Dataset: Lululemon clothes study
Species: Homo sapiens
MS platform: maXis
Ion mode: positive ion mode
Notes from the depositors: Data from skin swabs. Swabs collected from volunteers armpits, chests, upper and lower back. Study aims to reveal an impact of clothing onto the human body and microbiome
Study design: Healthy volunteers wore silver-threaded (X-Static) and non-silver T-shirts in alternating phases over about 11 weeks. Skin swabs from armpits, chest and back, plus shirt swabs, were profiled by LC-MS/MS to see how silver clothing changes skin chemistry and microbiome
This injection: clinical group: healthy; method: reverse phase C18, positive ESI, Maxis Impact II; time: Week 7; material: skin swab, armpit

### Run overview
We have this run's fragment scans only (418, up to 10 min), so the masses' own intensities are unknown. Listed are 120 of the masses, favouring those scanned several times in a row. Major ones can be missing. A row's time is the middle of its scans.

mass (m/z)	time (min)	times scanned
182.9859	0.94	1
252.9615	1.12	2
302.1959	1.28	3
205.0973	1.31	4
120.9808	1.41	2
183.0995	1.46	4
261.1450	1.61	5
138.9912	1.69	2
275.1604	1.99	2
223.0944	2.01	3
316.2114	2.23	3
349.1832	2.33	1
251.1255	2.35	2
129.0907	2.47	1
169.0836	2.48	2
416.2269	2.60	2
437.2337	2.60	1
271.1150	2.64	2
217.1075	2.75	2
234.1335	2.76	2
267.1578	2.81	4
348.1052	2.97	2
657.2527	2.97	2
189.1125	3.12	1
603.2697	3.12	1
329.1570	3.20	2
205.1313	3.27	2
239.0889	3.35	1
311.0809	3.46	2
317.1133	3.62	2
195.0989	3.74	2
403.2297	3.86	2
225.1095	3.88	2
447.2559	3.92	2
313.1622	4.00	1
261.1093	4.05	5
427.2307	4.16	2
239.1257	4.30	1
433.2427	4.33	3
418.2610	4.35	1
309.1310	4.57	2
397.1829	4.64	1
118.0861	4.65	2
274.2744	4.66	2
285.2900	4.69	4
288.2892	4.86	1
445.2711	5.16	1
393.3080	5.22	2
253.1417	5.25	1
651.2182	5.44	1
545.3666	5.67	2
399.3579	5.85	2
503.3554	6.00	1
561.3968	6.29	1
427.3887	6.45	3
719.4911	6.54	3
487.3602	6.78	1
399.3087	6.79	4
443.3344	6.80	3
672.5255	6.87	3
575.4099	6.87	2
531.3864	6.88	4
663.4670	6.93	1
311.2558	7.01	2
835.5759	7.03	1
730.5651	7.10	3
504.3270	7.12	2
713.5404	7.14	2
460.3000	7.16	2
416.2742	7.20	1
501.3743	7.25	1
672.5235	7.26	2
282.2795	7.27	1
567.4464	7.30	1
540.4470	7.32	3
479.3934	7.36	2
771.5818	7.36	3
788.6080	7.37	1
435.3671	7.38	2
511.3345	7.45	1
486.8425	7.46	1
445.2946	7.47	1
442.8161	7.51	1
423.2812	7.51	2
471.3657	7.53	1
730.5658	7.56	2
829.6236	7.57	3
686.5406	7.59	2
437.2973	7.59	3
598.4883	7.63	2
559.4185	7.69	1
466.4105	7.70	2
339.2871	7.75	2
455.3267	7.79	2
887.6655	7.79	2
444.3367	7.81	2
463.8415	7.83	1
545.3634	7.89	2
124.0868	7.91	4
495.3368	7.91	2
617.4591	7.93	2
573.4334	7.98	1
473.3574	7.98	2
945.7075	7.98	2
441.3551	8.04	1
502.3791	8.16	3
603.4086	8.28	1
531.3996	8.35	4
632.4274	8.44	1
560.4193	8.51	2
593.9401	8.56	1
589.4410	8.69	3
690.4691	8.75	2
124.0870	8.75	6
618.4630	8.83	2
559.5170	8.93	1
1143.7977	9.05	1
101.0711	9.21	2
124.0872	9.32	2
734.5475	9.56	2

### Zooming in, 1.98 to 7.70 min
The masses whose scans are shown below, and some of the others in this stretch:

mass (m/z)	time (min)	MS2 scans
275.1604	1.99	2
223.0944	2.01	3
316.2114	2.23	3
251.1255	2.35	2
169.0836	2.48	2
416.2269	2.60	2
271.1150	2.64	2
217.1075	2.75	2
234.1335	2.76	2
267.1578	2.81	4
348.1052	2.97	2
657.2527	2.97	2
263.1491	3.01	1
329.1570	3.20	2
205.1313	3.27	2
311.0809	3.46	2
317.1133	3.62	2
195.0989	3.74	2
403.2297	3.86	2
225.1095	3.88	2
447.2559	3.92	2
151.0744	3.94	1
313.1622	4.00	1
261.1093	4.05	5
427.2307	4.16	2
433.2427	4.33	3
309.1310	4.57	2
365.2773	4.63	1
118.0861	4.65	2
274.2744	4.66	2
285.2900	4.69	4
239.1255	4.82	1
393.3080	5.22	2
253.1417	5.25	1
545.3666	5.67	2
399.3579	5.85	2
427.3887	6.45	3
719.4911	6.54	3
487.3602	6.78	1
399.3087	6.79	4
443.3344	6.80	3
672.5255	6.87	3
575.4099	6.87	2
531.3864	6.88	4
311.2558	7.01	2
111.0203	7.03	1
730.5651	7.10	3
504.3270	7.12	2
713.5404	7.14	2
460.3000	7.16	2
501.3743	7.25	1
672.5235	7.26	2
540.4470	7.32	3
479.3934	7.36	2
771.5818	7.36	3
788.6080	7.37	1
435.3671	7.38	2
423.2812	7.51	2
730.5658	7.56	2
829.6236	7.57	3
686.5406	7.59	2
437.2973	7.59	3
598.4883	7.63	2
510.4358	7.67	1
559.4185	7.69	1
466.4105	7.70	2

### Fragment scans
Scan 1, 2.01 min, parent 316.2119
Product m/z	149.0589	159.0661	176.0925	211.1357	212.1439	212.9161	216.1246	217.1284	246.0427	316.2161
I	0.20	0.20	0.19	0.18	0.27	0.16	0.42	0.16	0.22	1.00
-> [M+H]+ of C16H29NO5; best candidate, uncertain: COC(=O)CCC(=O)OCCN1C(C)(C)CC(O)CC1(C)C. Estimated probability 0.56.
Possible structures for C16H29NO5 [M+H]+ (probability):
  COC(=O)CCC(=O)OCCN1C(C)(C)CC(O)CC1(C)C 0.56
  C=C(CC(=O)OC)OOCCN1C(C)(C)CC(O)CC1(C)C 0.05
  not listed 0.39
Fragment ions:
  149.0589 C9H9O2+
  159.0661 C7H11O4+
  176.0925 C7H14NO4+
  212.1439 C15H18N+
  216.1246 C10H18NO4+

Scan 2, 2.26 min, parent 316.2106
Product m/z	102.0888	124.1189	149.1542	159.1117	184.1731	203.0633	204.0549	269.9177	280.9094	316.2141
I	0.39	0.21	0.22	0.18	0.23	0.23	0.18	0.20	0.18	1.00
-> Ion formula probably C16H30NO5+. This scan alone may not settle the call. Some main peaks are unassigned, so the spectrum may be mixed.

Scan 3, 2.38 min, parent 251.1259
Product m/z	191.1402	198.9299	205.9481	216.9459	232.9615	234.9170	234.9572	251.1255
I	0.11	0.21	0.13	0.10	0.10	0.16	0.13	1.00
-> Ion formula probably C12H20NaO4+. This scan alone may not settle the call.

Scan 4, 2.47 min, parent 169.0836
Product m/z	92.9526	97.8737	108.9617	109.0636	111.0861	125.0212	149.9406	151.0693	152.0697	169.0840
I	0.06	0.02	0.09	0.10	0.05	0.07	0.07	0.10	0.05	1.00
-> Ion formula probably C9H13O3+. This scan alone may not settle the call.

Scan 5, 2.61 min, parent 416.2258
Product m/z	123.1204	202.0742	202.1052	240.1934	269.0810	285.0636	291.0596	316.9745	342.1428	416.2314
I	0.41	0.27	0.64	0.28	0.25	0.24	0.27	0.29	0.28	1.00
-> Composition C20H34NO8+; not identified further. This scan alone may not settle the call. Some main peaks are unassigned, so the spectrum may be mixed.

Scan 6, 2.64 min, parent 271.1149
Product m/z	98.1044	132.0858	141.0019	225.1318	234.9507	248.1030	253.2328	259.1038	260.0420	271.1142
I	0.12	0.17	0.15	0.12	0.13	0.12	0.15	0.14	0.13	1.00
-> Ion formula probably C11H20NaO6+. This ion alone may not settle the call.

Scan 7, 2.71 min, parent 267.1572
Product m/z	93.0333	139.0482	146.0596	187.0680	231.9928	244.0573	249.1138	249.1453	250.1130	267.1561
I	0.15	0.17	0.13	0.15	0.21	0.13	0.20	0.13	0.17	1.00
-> Ion formula probably C15H23O4+. This scan alone may not settle the call.

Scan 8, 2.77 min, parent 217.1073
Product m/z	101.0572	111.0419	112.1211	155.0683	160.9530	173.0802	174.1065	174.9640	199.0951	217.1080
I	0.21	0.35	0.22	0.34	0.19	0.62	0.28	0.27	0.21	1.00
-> Composition C10H17O5+; not identified further. This scan alone may not settle the call. Some main peaks are unassigned, so the spectrum may be mixed.

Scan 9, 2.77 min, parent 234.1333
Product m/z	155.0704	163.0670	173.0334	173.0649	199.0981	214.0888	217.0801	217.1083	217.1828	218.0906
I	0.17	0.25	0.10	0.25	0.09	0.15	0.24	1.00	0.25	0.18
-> Ion formula probably C10H20NO5+.

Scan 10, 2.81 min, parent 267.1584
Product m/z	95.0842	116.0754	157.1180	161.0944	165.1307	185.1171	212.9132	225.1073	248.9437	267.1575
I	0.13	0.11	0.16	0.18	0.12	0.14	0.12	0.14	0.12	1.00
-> Ion formula probably C15H23O4+. This scan alone may not settle the call.

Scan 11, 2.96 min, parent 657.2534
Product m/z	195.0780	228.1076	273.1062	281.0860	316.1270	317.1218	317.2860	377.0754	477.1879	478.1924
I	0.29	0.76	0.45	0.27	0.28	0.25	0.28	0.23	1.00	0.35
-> Mass differences fit C6H12O6 to 477.1879.

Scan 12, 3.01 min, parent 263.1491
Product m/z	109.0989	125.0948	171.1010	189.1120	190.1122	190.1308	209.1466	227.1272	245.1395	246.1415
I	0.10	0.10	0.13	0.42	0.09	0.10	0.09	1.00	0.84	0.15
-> Likely formula C12H22O6 ([M+H]+, ion C12H23O6+). Estimated probability 0.95.
Fragment ions:
  125.0948 C8H13O+
  171.1010 C9H15O3+ (C3H8O3 lost)
  189.1120 C9H17O4+ (C3H6O2 lost)
  227.1272 C12H19O4+ (2 H2O lost)
  245.1395 C12H21O5+ (H2O lost)

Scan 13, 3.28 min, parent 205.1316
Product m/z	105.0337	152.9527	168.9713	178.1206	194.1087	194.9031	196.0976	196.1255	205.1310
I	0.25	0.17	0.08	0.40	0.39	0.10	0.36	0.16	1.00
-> Ion formula probably C10H18N2NaO+. This scan alone may not settle the call.

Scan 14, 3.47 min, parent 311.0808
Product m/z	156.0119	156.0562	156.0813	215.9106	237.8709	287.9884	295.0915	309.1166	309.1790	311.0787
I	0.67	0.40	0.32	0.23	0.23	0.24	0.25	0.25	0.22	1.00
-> Tentatively Sulfadimethoxine, COc1cc(NS(=O)(=O)c2ccc(N)cc2)nc(OC)n1 or a related isomer (C12H14N4O4S, [M+H]+).

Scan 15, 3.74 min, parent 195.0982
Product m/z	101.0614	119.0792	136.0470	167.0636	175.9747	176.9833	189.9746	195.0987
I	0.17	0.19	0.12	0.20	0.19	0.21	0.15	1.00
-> Ion formula probably C9H16NaO3+. This scan alone may not settle the call.

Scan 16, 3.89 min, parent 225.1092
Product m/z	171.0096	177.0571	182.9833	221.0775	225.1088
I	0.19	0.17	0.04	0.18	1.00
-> Ion formula probably C10H18NaO4+. This ion alone may not settle the call.

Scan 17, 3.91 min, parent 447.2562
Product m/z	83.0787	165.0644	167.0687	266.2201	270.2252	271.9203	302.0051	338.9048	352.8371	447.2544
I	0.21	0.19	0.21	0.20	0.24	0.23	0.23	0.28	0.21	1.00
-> Ion formula probably C21H39N2O6S+. This scan alone may not settle the call.

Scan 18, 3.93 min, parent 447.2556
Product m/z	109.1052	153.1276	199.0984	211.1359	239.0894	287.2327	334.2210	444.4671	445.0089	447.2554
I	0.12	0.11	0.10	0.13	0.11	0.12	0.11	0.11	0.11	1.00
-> Ion formula probably C21H39N2O6S+. This scan alone may not settle the call.

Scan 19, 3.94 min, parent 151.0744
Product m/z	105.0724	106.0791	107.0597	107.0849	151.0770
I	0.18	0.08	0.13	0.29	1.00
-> Likely formula C9H10O2 ([M+H]+, ion C9H11O2+). Estimated probability 0.93.
Possible structures for C9H10O2 [M+H]+ (probability):
  Hydrocinnamic acid, O=C(O)CCc1ccccc1 0.36
  C=C1C(=O)OC2CC=C(C)C12 0.04
  not listed 0.60
Fragment ions:
  107.0849 C8H11+ (CO2 lost)
  151.0770 C9H11O2+ precursor

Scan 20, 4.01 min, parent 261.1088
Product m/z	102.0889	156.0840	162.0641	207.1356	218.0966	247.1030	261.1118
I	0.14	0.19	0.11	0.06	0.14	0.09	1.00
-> Ion formula probably C13H18NaO4+. This ion alone may not settle the call.

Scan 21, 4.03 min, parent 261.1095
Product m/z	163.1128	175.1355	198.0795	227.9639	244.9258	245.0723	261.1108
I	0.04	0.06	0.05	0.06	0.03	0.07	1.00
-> Ion formula probably C13H18NaO4+. This ion alone may not settle the call.

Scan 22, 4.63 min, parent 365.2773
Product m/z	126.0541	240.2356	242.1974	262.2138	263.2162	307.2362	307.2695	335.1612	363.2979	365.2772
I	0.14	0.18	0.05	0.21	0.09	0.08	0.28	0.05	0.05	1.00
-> [M+Na]+ of C19H38N2O3: Lauramidopropyl betaine, CCCCCCCCCCCC(=O)NCCC[N+](C)(C)CC(=O)[O-], or an isomer much like it. Estimated probability 1.00.
Fragment ions:
  307.2695 C17H36N2NaO+ (C2H2O2 lost)
  365.2772 C19H38N2NaO3+ precursor

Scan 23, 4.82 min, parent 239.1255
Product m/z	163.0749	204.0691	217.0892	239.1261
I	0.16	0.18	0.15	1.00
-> Ion formula probably C13H19O4+. This scan alone may not settle the call.

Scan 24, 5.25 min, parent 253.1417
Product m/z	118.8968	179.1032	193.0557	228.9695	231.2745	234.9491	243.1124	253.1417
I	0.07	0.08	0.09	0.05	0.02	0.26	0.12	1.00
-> Composition C12H22NaO4+; not identified further. This ion alone may not settle the call.

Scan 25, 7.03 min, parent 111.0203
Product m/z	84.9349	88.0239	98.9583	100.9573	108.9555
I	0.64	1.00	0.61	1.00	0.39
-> Ion formula probably C2H8O3P+. Some main peaks are unassigned, so the spectrum may be mixed.

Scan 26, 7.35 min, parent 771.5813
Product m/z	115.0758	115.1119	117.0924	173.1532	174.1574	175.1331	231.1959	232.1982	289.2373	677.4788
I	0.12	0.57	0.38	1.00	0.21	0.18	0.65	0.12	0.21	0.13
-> Likely formula C40H82O13 ([M+H]+, ion C40H83O13+). Estimated probability 0.92.
Possible structures for C40H82O13 [M+H]+ (probability):
  CCCCOC(C)COC(C)COC(C)COC(C)COC(C)COC(C)COC(C)COC(C)COC(C)COC(C)COC(C)COC(C)CO 0.13
  CCCCOCC(C)OCC(C)OCC(C)OCC(C)OCC(C)OCC(C)OCC(C)OCC(C)OCC(C)OCC(C)OCC(C)OCC(C)O 0.13
  not listed 0.74
Fragment ions:
  115.0758 C6H11O2+
  115.1119 C7H15O+
  117.0924 C6H13O2+
  173.1532 C10H21O2+
  175.1331 C9H19O3+
  231.1959 C13H27O3+
  289.2373 C16H33O4+

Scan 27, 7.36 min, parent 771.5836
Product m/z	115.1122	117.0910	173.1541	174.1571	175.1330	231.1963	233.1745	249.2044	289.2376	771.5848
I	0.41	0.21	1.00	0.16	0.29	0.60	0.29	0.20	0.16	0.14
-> Likely formula C40H82O13 ([M+H]+, ion C40H83O13+). Estimated probability 0.93.
Possible structures for C40H82O13 [M+H]+ (probability):
  CCCCOC(C)COC(C)COC(C)COC(C)COC(C)COC(C)COC(C)COC(C)COC(C)COC(C)COC(C)COC(C)CO 0.14
  CCCCOCC(C)OCC(C)OCC(C)OCC(C)OCC(C)OCC(C)OCC(C)OCC(C)OCC(C)OCC(C)OCC(C)OCC(C)O 0.13
  not listed 0.73
Fragment ions:
  115.1122 C7H15O+
  117.0910 C6H13O2+
  173.1541 C10H21O2+
  175.1330 C9H19O3+
  231.1963 C13H27O3+
  233.1745 C12H25O4+
  249.2044 C13H29O4+
  289.2376 C16H33O4+
  771.5848 C40H83O13+ precursor

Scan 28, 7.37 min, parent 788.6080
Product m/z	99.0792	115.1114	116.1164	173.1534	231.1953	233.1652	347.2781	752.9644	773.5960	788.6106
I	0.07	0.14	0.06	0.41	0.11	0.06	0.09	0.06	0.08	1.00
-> Comes out with scan 26, and together they fit one molecule, C40H82O13, as [M+H]+ there and [M+NH4]+ here. So this ion is probably C40H86NO13+.
Fragment ions:
  99.0792 C6H11O+
  115.1114 C7H15O+
  173.1534 C10H21O2+
  231.1953 C13H27O3+
  347.2781 C19H39O5+
  788.6106 C40H86NO13+ precursor

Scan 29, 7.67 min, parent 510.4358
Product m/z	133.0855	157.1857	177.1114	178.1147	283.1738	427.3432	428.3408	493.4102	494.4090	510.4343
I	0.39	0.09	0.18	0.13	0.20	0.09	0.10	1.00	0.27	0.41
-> Composition C27H60NO7+; not identified further. Estimated probability 0.99.
Fragment ions:
  283.1738 C12H27O7+
  493.4102 C27H57O7+ (NH3 lost)
  494.4090 C26H56NO7+ (CH4 lost)
  510.4343 C27H60NO7+ precursor

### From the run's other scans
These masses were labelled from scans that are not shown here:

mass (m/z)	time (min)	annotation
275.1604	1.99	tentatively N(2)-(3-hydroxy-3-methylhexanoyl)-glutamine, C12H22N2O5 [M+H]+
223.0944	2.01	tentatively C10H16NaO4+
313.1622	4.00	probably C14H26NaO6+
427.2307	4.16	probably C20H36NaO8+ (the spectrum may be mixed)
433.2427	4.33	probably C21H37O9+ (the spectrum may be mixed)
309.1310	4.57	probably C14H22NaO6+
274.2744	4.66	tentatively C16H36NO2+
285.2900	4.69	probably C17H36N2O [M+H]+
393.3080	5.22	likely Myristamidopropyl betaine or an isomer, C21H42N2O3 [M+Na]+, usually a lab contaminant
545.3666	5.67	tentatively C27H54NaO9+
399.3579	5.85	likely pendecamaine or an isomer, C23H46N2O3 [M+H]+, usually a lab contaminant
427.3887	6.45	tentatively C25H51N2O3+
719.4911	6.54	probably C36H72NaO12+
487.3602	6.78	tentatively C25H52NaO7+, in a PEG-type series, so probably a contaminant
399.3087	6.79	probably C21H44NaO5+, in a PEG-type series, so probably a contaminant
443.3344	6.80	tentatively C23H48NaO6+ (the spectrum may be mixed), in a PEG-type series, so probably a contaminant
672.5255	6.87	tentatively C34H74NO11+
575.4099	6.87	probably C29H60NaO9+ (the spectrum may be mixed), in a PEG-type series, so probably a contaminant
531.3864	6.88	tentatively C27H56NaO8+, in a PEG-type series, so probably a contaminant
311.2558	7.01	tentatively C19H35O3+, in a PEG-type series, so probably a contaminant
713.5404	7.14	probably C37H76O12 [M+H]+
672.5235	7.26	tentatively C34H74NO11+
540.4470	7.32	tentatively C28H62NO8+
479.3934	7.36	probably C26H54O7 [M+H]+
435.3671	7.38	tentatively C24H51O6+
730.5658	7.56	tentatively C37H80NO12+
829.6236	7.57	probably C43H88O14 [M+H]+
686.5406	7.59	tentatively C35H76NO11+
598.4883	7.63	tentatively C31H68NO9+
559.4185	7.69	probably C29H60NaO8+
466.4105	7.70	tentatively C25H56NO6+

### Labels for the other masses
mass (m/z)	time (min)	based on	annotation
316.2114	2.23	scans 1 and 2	tentatively COC(=O)CCC(=O)OCCN1C(C)(C)CC(O)CC1(C)C, C16H29NO5 [M+H]+, usually a lab contaminant
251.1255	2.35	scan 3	tentatively C12H20NaO4+
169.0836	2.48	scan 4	tentatively C9H13O3+
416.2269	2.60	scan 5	probably C20H34NO8+ (the spectrum may be mixed)
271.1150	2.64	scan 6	tentatively C11H20NaO6+
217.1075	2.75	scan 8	probably C10H17O5+ (the spectrum may be mixed)
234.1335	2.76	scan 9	tentatively C10H20NO5+
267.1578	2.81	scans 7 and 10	tentatively C15H23O4+
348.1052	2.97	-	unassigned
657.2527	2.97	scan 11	unassigned
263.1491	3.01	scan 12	probably C12H22O6 [M+H]+
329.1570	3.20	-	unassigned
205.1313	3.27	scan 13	tentatively C10H18N2NaO+
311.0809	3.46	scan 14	tentatively Sulfadimethoxine or an isomer, C12H14N4O4S [M+H]+, often an added standard
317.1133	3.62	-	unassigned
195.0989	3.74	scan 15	tentatively C9H16NaO3+
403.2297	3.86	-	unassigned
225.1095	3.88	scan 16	tentatively C10H18NaO4+
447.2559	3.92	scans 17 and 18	tentatively C21H39N2O6S+
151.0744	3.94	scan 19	probably C9H10O2 [M+H]+
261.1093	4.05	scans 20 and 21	tentatively C13H18NaO4+
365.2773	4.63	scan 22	Lauramidopropyl betaine or an isomer, C19H38N2O3 [M+Na]+, usually a lab contaminant
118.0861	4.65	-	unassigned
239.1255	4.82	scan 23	tentatively C13H19O4+
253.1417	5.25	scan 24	probably C12H22NaO4+
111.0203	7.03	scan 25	tentatively C2H8O3P+ (the spectrum may be mixed)
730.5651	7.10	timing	probably [M+NH4]+ of the molecule that gives 713.5404 (C37H76O12)
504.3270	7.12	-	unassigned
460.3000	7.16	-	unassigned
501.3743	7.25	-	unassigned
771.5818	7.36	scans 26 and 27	probably C40H82O13 [M+H]+
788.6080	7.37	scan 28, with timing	probably [M+NH4]+ of the molecule that gives 771.5818 (C40H82O13)
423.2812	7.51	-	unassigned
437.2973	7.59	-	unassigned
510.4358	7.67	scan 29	C27H60NO7+

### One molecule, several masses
- At 7.14 min, 2 masses probably come from one molecule, C37H76O12: 713.5404 [M+H]+ and 730.5651 [M+NH4]+.
- At 7.36 min, 2 masses probably come from one molecule, C40H82O13: 771.5818 [M+H]+ and 788.6080 [M+NH4]+.